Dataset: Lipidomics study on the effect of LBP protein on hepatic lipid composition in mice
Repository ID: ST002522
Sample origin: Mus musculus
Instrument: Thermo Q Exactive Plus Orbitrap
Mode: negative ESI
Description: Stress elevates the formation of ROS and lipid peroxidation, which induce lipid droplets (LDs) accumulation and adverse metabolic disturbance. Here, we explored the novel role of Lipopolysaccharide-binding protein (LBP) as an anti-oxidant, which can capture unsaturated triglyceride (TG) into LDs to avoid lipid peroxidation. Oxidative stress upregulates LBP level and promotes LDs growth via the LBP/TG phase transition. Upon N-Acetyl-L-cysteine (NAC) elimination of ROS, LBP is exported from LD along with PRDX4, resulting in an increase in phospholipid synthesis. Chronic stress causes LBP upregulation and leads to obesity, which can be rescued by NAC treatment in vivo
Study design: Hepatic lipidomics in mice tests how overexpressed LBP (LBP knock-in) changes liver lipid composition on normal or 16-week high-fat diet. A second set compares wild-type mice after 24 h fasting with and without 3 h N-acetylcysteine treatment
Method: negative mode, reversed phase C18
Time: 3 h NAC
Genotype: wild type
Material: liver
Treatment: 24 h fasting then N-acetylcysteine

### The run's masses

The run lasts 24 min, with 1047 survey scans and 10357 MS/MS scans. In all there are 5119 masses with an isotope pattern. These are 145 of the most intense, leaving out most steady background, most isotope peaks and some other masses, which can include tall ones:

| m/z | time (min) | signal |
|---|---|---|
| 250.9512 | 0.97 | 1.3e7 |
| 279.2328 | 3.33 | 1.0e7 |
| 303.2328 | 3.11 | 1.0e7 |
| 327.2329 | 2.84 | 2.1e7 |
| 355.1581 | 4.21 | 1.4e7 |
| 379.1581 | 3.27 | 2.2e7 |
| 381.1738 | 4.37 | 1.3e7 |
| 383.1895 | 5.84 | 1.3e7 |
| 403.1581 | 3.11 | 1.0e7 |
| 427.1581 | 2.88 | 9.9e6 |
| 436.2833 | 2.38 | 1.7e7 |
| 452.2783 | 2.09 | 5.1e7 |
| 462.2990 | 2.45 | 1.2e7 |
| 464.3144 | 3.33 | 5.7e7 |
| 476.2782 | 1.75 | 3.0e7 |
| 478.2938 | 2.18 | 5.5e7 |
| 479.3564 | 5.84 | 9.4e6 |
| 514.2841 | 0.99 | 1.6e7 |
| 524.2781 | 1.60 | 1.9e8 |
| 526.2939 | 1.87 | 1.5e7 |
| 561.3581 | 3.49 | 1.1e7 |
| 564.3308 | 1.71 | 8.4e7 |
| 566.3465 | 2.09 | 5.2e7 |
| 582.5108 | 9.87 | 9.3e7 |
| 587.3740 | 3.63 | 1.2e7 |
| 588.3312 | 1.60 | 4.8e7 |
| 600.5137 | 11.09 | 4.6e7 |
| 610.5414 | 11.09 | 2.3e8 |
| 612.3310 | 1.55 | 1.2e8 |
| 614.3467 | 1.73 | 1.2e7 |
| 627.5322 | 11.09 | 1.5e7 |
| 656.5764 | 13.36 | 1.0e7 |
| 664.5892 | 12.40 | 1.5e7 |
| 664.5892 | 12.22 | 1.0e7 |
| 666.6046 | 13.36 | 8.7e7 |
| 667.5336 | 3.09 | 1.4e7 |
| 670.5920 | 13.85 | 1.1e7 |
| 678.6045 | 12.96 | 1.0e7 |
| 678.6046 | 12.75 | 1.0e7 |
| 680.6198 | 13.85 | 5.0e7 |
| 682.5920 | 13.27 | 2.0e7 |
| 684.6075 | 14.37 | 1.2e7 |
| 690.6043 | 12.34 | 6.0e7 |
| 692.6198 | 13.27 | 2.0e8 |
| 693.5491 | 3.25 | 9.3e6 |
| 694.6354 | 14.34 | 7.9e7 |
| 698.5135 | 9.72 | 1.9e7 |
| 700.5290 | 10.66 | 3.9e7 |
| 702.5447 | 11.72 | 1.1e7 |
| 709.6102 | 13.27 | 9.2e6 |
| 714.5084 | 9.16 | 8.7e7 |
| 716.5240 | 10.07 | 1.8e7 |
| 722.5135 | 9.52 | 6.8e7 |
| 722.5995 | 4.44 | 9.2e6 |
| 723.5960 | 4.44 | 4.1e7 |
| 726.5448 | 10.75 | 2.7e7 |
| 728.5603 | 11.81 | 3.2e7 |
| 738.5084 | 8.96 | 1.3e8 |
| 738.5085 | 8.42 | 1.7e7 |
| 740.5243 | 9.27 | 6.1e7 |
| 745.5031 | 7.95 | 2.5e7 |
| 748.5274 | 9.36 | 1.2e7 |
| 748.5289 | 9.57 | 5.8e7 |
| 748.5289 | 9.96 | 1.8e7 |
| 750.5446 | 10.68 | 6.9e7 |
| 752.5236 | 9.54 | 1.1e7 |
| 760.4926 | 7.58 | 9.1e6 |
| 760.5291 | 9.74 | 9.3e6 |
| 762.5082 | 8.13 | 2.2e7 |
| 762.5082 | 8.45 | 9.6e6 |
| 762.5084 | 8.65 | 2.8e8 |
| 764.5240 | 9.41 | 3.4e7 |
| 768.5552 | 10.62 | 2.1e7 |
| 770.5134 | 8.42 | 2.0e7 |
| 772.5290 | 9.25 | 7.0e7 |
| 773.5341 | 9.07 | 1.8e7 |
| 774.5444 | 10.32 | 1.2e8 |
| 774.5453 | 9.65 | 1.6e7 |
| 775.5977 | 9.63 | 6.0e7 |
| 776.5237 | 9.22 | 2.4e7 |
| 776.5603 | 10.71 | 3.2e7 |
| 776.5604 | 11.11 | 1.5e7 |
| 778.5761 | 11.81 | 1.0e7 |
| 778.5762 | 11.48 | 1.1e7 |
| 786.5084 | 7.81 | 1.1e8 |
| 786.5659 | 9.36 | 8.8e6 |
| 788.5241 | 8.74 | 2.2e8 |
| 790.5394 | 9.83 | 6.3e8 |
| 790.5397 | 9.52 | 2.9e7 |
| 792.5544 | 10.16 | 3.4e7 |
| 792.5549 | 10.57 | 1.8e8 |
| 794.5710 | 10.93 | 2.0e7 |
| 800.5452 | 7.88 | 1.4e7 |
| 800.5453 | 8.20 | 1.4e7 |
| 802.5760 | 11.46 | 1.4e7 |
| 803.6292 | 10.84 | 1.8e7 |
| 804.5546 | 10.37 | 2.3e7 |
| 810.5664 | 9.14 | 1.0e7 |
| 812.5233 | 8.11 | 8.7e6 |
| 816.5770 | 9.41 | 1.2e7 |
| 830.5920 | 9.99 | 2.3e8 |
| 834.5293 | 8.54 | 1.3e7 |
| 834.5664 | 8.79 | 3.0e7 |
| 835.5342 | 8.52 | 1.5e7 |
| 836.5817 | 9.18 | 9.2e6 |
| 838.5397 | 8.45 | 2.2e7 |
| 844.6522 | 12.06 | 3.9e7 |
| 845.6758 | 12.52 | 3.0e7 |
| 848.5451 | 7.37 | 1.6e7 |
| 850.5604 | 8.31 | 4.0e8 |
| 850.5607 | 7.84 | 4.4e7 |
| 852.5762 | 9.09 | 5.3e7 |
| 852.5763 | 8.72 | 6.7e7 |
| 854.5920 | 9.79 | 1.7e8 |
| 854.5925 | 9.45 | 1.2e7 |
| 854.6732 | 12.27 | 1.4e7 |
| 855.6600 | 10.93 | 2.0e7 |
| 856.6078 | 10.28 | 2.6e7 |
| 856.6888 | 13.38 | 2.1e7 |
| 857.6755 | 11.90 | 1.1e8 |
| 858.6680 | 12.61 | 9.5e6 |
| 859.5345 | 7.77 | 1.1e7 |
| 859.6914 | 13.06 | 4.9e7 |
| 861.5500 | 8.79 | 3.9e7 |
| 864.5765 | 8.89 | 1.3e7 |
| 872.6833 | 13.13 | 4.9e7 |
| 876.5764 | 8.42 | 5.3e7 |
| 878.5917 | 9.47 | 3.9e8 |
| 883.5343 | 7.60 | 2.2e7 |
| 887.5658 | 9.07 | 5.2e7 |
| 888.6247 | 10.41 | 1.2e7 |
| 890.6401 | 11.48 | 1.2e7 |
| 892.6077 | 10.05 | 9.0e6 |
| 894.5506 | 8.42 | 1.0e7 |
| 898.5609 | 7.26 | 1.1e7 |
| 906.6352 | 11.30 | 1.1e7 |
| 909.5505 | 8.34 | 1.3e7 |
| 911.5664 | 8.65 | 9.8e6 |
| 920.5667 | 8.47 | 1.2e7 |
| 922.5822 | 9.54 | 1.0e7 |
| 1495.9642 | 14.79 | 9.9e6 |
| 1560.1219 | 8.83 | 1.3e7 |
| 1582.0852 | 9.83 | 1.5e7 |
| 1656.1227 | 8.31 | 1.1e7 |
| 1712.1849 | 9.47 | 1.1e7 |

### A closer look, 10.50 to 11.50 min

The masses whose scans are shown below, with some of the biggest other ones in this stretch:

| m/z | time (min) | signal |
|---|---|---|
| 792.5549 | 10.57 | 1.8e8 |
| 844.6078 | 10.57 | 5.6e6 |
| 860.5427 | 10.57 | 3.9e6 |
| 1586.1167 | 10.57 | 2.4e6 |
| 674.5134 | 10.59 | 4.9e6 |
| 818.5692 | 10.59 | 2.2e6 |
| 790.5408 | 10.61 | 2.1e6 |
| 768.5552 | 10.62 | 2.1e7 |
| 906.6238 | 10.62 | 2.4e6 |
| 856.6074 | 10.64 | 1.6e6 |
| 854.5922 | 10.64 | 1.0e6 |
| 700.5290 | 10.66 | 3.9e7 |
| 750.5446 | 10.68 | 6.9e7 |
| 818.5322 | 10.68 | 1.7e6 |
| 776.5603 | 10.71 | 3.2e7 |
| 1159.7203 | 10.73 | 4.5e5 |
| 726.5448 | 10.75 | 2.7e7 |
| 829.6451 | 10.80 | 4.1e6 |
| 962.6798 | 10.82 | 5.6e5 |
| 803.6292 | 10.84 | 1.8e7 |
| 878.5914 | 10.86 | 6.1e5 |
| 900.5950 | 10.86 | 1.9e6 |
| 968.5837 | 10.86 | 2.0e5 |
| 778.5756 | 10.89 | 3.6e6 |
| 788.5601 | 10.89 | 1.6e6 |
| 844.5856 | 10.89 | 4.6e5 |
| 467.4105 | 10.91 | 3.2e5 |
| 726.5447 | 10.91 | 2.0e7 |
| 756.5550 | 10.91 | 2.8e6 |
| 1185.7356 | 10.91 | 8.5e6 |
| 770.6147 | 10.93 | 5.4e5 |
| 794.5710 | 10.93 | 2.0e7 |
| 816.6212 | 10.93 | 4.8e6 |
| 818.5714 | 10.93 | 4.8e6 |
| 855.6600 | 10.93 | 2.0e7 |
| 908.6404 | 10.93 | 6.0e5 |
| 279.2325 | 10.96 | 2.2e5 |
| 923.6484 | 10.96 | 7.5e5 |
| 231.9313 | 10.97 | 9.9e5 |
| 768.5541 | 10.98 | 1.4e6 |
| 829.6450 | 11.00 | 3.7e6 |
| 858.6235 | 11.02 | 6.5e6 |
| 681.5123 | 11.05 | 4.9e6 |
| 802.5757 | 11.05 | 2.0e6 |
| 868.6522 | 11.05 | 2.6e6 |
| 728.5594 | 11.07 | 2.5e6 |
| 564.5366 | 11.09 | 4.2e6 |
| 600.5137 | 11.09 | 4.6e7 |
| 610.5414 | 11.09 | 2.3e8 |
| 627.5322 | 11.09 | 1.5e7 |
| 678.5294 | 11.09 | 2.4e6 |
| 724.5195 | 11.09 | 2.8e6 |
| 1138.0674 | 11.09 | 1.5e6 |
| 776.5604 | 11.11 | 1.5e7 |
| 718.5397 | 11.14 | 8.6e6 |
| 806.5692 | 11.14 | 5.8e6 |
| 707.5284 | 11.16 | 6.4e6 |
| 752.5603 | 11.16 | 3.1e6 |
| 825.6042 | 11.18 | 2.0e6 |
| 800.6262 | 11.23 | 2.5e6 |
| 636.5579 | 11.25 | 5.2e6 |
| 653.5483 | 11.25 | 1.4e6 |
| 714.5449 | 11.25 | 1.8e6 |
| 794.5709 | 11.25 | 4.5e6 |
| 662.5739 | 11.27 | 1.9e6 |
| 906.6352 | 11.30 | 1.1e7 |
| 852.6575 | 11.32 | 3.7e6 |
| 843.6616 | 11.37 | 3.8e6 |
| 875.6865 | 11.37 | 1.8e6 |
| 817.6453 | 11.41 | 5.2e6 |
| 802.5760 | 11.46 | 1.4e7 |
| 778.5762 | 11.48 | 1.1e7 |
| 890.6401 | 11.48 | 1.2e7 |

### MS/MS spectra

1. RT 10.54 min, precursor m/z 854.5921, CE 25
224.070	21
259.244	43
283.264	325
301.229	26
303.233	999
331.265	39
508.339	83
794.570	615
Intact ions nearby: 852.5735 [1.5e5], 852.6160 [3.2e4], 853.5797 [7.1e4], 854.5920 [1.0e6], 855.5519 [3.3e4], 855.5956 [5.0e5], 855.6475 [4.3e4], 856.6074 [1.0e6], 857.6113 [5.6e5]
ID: The fragments point to phosphatidylcholine: PC 18:0_20:4, C46H84NO8P, [M+HCOO]-.

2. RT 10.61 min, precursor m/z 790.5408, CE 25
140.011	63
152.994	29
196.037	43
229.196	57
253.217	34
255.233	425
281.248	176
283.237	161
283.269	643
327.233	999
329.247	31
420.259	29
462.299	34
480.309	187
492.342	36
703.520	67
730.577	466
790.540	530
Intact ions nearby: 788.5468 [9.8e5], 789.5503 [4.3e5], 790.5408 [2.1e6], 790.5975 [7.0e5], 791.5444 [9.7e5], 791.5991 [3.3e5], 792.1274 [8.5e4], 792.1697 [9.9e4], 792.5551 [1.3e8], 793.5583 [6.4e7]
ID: Ion C45H77NO8P-, likely [M-H]- of C45H78NO8P; structure open.

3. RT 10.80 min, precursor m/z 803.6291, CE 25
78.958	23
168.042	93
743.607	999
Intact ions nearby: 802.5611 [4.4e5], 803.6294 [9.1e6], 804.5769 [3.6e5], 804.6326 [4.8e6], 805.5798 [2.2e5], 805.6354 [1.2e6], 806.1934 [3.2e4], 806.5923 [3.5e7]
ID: [M+HCOO]- of SM 38:1;O2, C43H87N2O6P.

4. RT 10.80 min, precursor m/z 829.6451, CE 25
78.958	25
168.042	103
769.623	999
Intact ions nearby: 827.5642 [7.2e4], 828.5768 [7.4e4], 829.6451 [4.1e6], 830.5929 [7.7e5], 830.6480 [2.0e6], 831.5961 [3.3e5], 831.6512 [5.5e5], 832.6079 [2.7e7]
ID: [M+HCOO]- of SM 40:2;O2, C45H89N2O6P.

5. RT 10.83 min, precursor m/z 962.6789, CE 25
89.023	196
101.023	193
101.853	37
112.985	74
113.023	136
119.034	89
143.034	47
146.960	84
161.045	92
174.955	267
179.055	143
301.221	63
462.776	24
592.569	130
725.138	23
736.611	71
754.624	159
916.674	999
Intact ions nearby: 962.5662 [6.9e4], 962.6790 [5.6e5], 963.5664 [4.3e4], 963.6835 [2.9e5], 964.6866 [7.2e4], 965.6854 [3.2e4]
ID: The ion is C51H96NO15-. Likely class: Sphingolipids.

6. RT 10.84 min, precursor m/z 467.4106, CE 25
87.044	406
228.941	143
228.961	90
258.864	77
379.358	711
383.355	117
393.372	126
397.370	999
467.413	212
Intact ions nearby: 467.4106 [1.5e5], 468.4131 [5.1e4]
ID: The ion is C29H55O4-.

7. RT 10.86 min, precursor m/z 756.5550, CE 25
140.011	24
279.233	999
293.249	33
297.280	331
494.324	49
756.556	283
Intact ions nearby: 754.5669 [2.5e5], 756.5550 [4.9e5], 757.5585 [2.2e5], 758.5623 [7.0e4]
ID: Lipid: PE 18:2_19:0 (C42H80NO8P, [M-H]-).

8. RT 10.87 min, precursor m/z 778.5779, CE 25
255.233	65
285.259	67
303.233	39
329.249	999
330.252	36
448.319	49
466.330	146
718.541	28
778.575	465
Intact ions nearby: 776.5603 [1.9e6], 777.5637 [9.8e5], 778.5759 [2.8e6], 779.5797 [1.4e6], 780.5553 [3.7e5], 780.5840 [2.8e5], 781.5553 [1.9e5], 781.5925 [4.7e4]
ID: Ion C45H81NO7P-, likely [M-H]- of C45H82NO7P; structure open. Likely class: Glycerophospholipids.

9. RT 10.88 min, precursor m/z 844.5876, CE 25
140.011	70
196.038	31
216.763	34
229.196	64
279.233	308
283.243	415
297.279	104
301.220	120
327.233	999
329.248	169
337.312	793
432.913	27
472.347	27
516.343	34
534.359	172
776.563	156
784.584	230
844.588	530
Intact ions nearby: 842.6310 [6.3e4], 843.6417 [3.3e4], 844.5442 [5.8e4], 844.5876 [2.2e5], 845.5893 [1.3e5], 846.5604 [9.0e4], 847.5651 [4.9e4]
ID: PE 22:1_22:6, C49H84NO8P, [M-H]-; phosphatidylethanolamine by its class-specific fragments.

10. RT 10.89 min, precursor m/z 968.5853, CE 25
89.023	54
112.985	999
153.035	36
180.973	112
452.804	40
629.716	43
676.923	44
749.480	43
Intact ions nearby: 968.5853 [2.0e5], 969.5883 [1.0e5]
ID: The ion is C49H86F3NO12P-. This ion alone may not settle the call.

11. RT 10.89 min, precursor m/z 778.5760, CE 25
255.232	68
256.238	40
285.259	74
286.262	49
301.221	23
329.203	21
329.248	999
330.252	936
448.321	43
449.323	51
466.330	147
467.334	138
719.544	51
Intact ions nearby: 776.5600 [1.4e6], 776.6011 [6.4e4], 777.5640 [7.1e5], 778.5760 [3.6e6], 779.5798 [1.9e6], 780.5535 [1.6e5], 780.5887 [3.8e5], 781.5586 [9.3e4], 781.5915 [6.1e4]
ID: Tentatively the lipid PE O-40:5 (C45H82NO7P, [M-H]-). A better scan would help confirm this.

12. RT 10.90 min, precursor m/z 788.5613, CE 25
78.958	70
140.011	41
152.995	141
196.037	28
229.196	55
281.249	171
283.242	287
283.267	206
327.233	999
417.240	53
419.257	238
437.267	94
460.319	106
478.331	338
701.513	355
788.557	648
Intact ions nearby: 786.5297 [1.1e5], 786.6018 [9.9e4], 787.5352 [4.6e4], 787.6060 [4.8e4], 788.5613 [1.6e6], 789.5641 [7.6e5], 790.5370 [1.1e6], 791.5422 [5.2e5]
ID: Ion C46H79NO7P-, likely [M-H]- of C46H80NO7P; structure open.

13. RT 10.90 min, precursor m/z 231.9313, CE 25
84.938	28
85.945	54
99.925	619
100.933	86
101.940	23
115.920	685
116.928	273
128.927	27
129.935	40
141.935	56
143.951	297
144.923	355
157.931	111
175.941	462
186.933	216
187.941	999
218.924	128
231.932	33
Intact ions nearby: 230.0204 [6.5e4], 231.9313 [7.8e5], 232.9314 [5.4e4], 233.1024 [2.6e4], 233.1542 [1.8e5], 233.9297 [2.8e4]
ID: Likely inorganic or metal-containing ion.

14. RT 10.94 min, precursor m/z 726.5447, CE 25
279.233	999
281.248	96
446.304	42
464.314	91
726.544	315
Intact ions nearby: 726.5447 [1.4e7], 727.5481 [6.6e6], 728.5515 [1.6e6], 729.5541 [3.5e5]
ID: Ion C41H77NO7P-, likely [M-H]- of C41H78NO7P; structure open. Likely class: Glycerophospholipids.

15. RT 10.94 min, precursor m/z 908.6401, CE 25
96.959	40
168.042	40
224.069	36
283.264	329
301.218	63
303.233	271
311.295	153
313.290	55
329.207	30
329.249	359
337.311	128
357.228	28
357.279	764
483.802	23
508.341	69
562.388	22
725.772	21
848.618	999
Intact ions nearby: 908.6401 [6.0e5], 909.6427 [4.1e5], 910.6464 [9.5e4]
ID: [M+HCOO]- of PC 42:5, C50H90NO8P (rule-based lipid annotation). Sum composition; the individual chains are not resolved.

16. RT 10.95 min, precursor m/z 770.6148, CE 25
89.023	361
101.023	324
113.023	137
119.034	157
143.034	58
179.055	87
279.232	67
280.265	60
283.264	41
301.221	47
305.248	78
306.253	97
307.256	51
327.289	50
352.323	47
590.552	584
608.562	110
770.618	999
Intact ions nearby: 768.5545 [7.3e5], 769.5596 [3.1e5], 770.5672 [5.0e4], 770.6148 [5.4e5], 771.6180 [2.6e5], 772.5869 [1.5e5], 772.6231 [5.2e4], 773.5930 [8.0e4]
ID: Ion C44H84NO9-, likely [M-H]- of C44H85NO9; structure open.

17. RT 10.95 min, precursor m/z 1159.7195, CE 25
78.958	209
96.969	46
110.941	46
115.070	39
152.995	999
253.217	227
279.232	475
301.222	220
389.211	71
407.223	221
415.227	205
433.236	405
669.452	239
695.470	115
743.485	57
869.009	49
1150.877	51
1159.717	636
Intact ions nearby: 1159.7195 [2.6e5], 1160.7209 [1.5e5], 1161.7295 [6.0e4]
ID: Ion C61H109O16P2-, likely [M-H]- of C61H110O16P2; structure open. Likely class: Glycerophospholipids.
Structure candidates for C61H110O16P2 [M-H]-, most likely first:
- CCCCCC=CCC=CCCCCCCCC(=O)OCC(COP(=O)(O)OCC(O)COP(=O)(O)OCC(O)COC(=O)CCCCCCCC=CCCCCCC)OC(=O)CCCCCCCC=CCC=CCCCCC 9%
- CCCCCC=CCC=CCCCCCCCC(=O)OCC(O)COP(=O)(O)OCC(O)COP(=O)(O)OCC(COC(=O)CCCCCCCC=CCCCCCC)OC(=O)CCCCCCCC=CCC=CCCCCC 6%
- CCCCCC=CCC=CCCCCCCCC(=O)OCC(O)COP(=O)(O)OCC(O)COP(=O)(O)OCC(COC(=O)CCCCCCCC=CCC=CCCCCC)OC(=O)CCCCCCCC=CCCCCCC 4%
- something else 81%

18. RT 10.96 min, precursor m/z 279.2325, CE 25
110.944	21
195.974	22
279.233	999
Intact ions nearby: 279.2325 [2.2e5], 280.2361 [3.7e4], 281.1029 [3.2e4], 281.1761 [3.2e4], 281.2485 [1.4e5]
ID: The ion is C18H31O2-. May be an in-source fragment.

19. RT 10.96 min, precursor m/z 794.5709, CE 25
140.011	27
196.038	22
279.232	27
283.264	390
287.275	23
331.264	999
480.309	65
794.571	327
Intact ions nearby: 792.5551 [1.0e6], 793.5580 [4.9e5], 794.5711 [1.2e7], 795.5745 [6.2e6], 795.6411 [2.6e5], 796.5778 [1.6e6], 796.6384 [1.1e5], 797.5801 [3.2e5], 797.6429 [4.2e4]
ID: PE 18:0_22:4, C45H82NO8P, [M-H]-; phosphatidylethanolamine by its class-specific fragments.

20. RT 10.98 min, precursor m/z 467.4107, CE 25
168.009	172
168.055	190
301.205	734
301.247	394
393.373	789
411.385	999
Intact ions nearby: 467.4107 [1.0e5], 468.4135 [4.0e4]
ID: Tentative composition C29H55O4-.

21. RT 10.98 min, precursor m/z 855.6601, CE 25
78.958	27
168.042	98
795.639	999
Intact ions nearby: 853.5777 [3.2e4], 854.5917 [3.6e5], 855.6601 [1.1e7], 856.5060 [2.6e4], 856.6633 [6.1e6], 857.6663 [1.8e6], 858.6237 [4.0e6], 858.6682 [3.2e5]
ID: Ion C48H92N2O8P-, likely [M+HCOO]- of C47H91N2O6P; structure open. Likely class: Sphingolipids.

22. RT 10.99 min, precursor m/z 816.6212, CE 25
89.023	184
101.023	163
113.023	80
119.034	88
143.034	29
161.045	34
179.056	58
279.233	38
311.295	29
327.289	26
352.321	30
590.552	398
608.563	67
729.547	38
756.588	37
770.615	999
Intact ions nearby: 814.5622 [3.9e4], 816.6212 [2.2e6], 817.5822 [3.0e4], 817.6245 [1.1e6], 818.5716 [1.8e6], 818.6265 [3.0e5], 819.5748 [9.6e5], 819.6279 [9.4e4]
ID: Appears at about the same time as scan 16, and together they fit one molecule, C44H85NO9, as [M-H]- there and [M+HCOO]- here. That would make the ion C45H86NO11-.

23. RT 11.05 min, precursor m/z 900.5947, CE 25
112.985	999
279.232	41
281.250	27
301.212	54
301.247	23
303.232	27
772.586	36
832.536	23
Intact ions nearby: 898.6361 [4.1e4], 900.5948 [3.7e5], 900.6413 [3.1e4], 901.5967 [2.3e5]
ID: Tentative composition C48H87NO12P-. This ion alone may not settle the call. Some main peaks are unassigned, so the spectrum may be mixed.

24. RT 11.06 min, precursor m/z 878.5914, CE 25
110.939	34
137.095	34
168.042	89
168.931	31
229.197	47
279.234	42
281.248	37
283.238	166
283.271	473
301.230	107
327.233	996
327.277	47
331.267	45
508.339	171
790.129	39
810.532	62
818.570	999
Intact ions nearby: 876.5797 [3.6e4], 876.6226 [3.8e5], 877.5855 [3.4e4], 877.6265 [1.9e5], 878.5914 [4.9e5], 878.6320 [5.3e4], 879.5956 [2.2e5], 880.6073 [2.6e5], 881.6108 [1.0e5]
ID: Ion C49H85NO10P-, likely [M+HCOO]- of C48H84NO8P; structure open. Likely class: Glycerophospholipids.

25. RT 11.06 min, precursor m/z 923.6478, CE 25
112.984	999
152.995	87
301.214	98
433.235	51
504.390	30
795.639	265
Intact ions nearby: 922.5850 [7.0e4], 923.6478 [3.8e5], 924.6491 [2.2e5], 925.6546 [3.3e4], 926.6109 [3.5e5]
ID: Appears at about the same time as scan 21, and together they fit one molecule, C47H91N2O6P, as [M+HCOO]- there and [M+HCOO+HCOONa]- here. So this ion is probably C49H93N2NaO10P-.

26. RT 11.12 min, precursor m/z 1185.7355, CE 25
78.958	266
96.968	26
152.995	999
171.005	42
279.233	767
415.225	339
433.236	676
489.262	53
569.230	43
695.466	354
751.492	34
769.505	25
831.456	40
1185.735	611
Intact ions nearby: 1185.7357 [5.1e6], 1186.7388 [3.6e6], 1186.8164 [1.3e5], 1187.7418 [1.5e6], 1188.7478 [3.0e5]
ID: Ion C63H111O16P2-, likely [M-H]- of C63H112O16P2; structure open. Likely class: Glycerophospholipids.
Structure candidates for C63H112O16P2 [M-H]-, most likely first:
- CCCCCC=CCC=CCCCCCCCC(=O)OCC(O)COP(=O)(O)OCC(O)COP(=O)(O)OCC(COC(=O)CCCCCCCC=CCC=CCCCCC)OC(=O)CCCCCCCC=CCC=CCCCCC 43%
- 1,2,2'-trilinoleoyl-,1'-monolysocardiolipin, CCCCCC=CCC=CCCCCCCCC(=O)OCC(COP(=O)(O)OCC(O)COP(=O)(O)OCC(CO)OC(=O)CCCCCCCC=CCC=CCCCCC)OC(=O)CCCCCCCC=CCC=CCCCCC 15%
- something else 42%

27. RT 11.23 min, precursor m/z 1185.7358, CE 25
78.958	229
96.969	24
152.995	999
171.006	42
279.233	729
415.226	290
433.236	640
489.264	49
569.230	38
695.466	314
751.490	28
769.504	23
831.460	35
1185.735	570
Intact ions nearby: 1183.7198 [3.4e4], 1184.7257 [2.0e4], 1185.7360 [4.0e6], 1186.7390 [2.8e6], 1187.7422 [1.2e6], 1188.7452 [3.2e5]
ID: Ion C63H111O16P2-, likely [M-H]- of C63H112O16P2; structure open. Likely class: Glycerophospholipids.
Structure candidates for C63H112O16P2 [M-H]-, most likely first:
- CCCCCC=CCC=CCCCCCCCC(=O)OCC(O)COP(=O)(O)OCC(O)COP(=O)(O)OCC(COC(=O)CCCCCCCC=CCC=CCCCCC)OC(=O)CCCCCCCC=CCC=CCCCCC 43%
- 1,2,2'-trilinoleoyl-,1'-monolysocardiolipin, CCCCCC=CCC=CCCCCCCCC(=O)OCC(COP(=O)(O)OCC(O)COP(=O)(O)OCC(CO)OC(=O)CCCCCCCC=CCC=CCCCCC)OC(=O)CCCCCCCC=CCC=CCCCCC 15%
- something else 42%

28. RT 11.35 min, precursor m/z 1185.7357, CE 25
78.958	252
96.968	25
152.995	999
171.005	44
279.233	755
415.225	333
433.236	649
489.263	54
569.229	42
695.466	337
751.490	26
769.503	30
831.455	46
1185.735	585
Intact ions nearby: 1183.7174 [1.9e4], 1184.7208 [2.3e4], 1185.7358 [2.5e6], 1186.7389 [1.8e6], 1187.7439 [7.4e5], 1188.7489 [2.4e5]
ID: Ion C63H111O16P2-, likely [M-H]- of C63H112O16P2; structure open. Likely class: Glycerophospholipids.
Structure candidates for C63H112O16P2 [M-H]-, most likely first:
- CCCCCC=CCC=CCCCCCCCC(=O)OCC(O)COP(=O)(O)OCC(O)COP(=O)(O)OCC(COC(=O)CCCCCCCC=CCC=CCCCCC)OC(=O)CCCCCCCC=CCC=CCCCCC 43%
- 1,2,2'-trilinoleoyl-,1'-monolysocardiolipin, CCCCCC=CCC=CCCCCCCCC(=O)OCC(COP(=O)(O)OCC(O)COP(=O)(O)OCC(CO)OC(=O)CCCCCCCC=CCC=CCCCCC)OC(=O)CCCCCCCC=CCC=CCCCCC 15%
- something else 42%

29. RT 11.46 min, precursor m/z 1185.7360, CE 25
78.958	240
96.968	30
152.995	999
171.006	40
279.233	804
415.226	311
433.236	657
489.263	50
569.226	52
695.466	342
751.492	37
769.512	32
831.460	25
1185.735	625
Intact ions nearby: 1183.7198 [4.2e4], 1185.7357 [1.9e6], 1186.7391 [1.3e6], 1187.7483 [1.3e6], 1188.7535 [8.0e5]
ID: Ion C63H111O16P2-, likely [M-H]- of C63H112O16P2; structure open. Likely class: Glycerophospholipids.
Structure candidates for C63H112O16P2 [M-H]-, most likely first:
- CCCCCC=CCC=CCCCCCCCC(=O)OCC(O)COP(=O)(O)OCC(O)COP(=O)(O)OCC(COC(=O)CCCCCCCC=CCC=CCCCCC)OC(=O)CCCCCCCC=CCC=CCCCCC 43%
- 1,2,2'-trilinoleoyl-,1'-monolysocardiolipin, CCCCCC=CCC=CCCCCCCCC(=O)OCC(COP(=O)(O)OCC(O)COP(=O)(O)OCC(CO)OC(=O)CCCCCCCC=CCC=CCCCCC)OC(=O)CCCCCCCC=CCC=CCCCCC 15%
- something else 42%

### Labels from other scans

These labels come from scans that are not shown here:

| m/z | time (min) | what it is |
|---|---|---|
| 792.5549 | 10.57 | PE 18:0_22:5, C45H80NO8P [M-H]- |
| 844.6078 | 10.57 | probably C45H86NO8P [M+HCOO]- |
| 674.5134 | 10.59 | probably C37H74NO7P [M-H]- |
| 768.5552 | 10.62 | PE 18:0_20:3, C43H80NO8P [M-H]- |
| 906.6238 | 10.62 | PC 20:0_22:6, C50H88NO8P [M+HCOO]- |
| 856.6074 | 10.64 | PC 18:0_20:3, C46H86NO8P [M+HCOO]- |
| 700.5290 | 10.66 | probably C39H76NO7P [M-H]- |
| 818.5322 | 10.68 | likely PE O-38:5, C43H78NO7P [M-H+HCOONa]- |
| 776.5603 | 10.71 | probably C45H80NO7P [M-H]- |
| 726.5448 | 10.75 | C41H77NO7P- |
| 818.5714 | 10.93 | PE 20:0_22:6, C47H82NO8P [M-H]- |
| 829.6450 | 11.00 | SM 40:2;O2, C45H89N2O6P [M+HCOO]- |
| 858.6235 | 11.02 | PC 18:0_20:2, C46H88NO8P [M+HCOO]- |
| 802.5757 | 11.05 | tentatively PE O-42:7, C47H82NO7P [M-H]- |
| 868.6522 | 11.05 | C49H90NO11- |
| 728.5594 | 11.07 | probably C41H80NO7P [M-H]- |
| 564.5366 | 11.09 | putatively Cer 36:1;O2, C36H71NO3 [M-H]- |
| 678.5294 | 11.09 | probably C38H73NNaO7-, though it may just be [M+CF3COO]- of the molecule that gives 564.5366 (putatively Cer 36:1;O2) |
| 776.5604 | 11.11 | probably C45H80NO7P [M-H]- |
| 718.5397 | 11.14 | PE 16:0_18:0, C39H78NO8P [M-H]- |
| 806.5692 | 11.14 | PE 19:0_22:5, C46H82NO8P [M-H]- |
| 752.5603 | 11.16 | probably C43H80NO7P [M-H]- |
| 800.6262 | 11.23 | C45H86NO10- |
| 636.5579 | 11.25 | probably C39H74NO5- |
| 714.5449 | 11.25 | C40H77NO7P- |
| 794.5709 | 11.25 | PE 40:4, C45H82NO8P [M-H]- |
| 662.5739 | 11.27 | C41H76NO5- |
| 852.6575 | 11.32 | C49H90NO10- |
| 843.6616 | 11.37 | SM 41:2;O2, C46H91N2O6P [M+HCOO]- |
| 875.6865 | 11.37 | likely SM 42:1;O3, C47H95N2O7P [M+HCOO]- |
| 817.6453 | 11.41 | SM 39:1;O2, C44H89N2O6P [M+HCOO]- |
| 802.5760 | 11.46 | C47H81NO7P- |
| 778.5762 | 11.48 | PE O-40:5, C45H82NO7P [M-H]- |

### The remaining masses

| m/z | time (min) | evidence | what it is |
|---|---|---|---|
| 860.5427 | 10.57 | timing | probably [M-H+HCOONa]- of the molecule that gives 792.5549 (PE 18:0_22:5) |
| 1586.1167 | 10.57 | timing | probably [2M-H]- of the molecule that gives 792.5549 (PE 18:0_22:5) |
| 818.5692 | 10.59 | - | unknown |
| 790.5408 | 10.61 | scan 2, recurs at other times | probably C45H78NO8P [M-H]- (perhaps background, or a peak's tail) |
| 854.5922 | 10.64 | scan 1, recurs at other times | PC 18:0_20:4, C46H84NO8P [M+HCOO]- (perhaps background, or a peak's tail) |
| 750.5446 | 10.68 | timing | probably [M-H]- of the molecule that gives 818.5322 (likely PE O-38:5) |
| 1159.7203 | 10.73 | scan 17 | probably C61H110O16P2 [M-H]- |
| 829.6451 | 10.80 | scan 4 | SM 40:2;O2, C45H89N2O6P [M+HCOO]- |
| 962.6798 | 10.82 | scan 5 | C51H96NO15- |
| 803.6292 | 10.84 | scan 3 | SM 38:1;O2, C43H87N2O6P [M+HCOO]- |
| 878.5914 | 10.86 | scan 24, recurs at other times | probably C48H84NO8P [M+HCOO]- (perhaps background, or a peak's tail) |
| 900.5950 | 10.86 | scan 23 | tentatively C48H87NO12P- (the spectrum may be mixed) |
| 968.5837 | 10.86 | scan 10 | probably C49H86F3NO12P- |
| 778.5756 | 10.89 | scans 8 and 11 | tentatively PE O-40:5, C45H82NO7P [M-H]- |
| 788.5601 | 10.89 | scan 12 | probably C46H80NO7P [M-H]- |
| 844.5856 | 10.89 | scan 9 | PE 22:1_22:6, C49H84NO8P [M-H]- |
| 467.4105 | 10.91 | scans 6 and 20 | probably C29H55O4- |
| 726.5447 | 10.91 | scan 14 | probably C41H78NO7P [M-H]- |
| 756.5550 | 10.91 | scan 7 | PE 18:2_19:0, C42H80NO8P [M-H]- |
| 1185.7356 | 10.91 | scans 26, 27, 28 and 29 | probably C63H112O16P2 [M-H]- |
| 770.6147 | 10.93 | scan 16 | probably C44H85NO9 [M-H]- |
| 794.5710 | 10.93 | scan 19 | PE 18:0_22:4, C45H82NO8P [M-H]- |
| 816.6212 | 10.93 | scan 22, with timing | probably [M+HCOO]- of the molecule that gives 770.6147 (C44H85NO9) |
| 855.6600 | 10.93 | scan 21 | probably C47H91N2O6P [M+HCOO]- |
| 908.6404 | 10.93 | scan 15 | PC 42:5, C50H90NO8P [M+HCOO]- |
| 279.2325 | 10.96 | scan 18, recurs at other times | probably C18H31O2- (perhaps background, or a peak's tail) |
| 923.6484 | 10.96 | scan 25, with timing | probably [M+HCOO+HCOONa]- of the molecule that gives 855.6600 (C47H91N2O6P) |
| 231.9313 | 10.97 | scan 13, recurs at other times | probably an inorganic or metal-containing ion (perhaps background, or a peak's tail) |
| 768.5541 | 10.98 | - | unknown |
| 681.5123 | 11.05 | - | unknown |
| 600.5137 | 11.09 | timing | probably [M+Cl]- of the molecule that gives 564.5366 (putatively Cer 36:1;O2) |
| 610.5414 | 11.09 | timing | probably [M+HCOO]- of the molecule that gives 564.5366 (putatively Cer 36:1;O2) |
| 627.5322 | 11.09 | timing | probably [M+NO3]- of the molecule that gives 564.5366 (putatively Cer 36:1;O2) |
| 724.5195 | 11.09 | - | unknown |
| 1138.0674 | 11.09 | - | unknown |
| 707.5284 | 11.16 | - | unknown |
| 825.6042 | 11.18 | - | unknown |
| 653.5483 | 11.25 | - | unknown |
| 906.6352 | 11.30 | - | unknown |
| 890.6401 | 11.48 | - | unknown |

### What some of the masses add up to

- At 10.57 min, 3 masses probably come from one molecule, PE 18:0_22:5 (C45H80NO8P): 792.5549 [M-H]-, 860.5427 [M-H+HCOONa]- and 1586.1167 [2M-H]-.
- At 10.68 min, 2 masses probably come from one molecule, likely PE O-38:5 (C43H78NO7P): 818.5322 [M-H+HCOONa]- and 750.5446 [M-H]-.
- At 10.93 min, 2 masses probably come from one molecule, C47H91N2O6P: 855.6600 [M+HCOO]- and 923.6484 [M+HCOO+HCOONa]-.
- At 10.93 min, 2 masses probably come from one molecule, C44H85NO9: 770.6147 [M-H]- and 816.6212 [M+HCOO]-.
- At 11.09 min, 4 masses probably come from one molecule, putatively Cer 36:1;O2 (C36H71NO3): 564.5366 [M-H]-, 610.5414 [M+HCOO]-, 600.5137 [M+Cl]- and 627.5322 [M+NO3]-.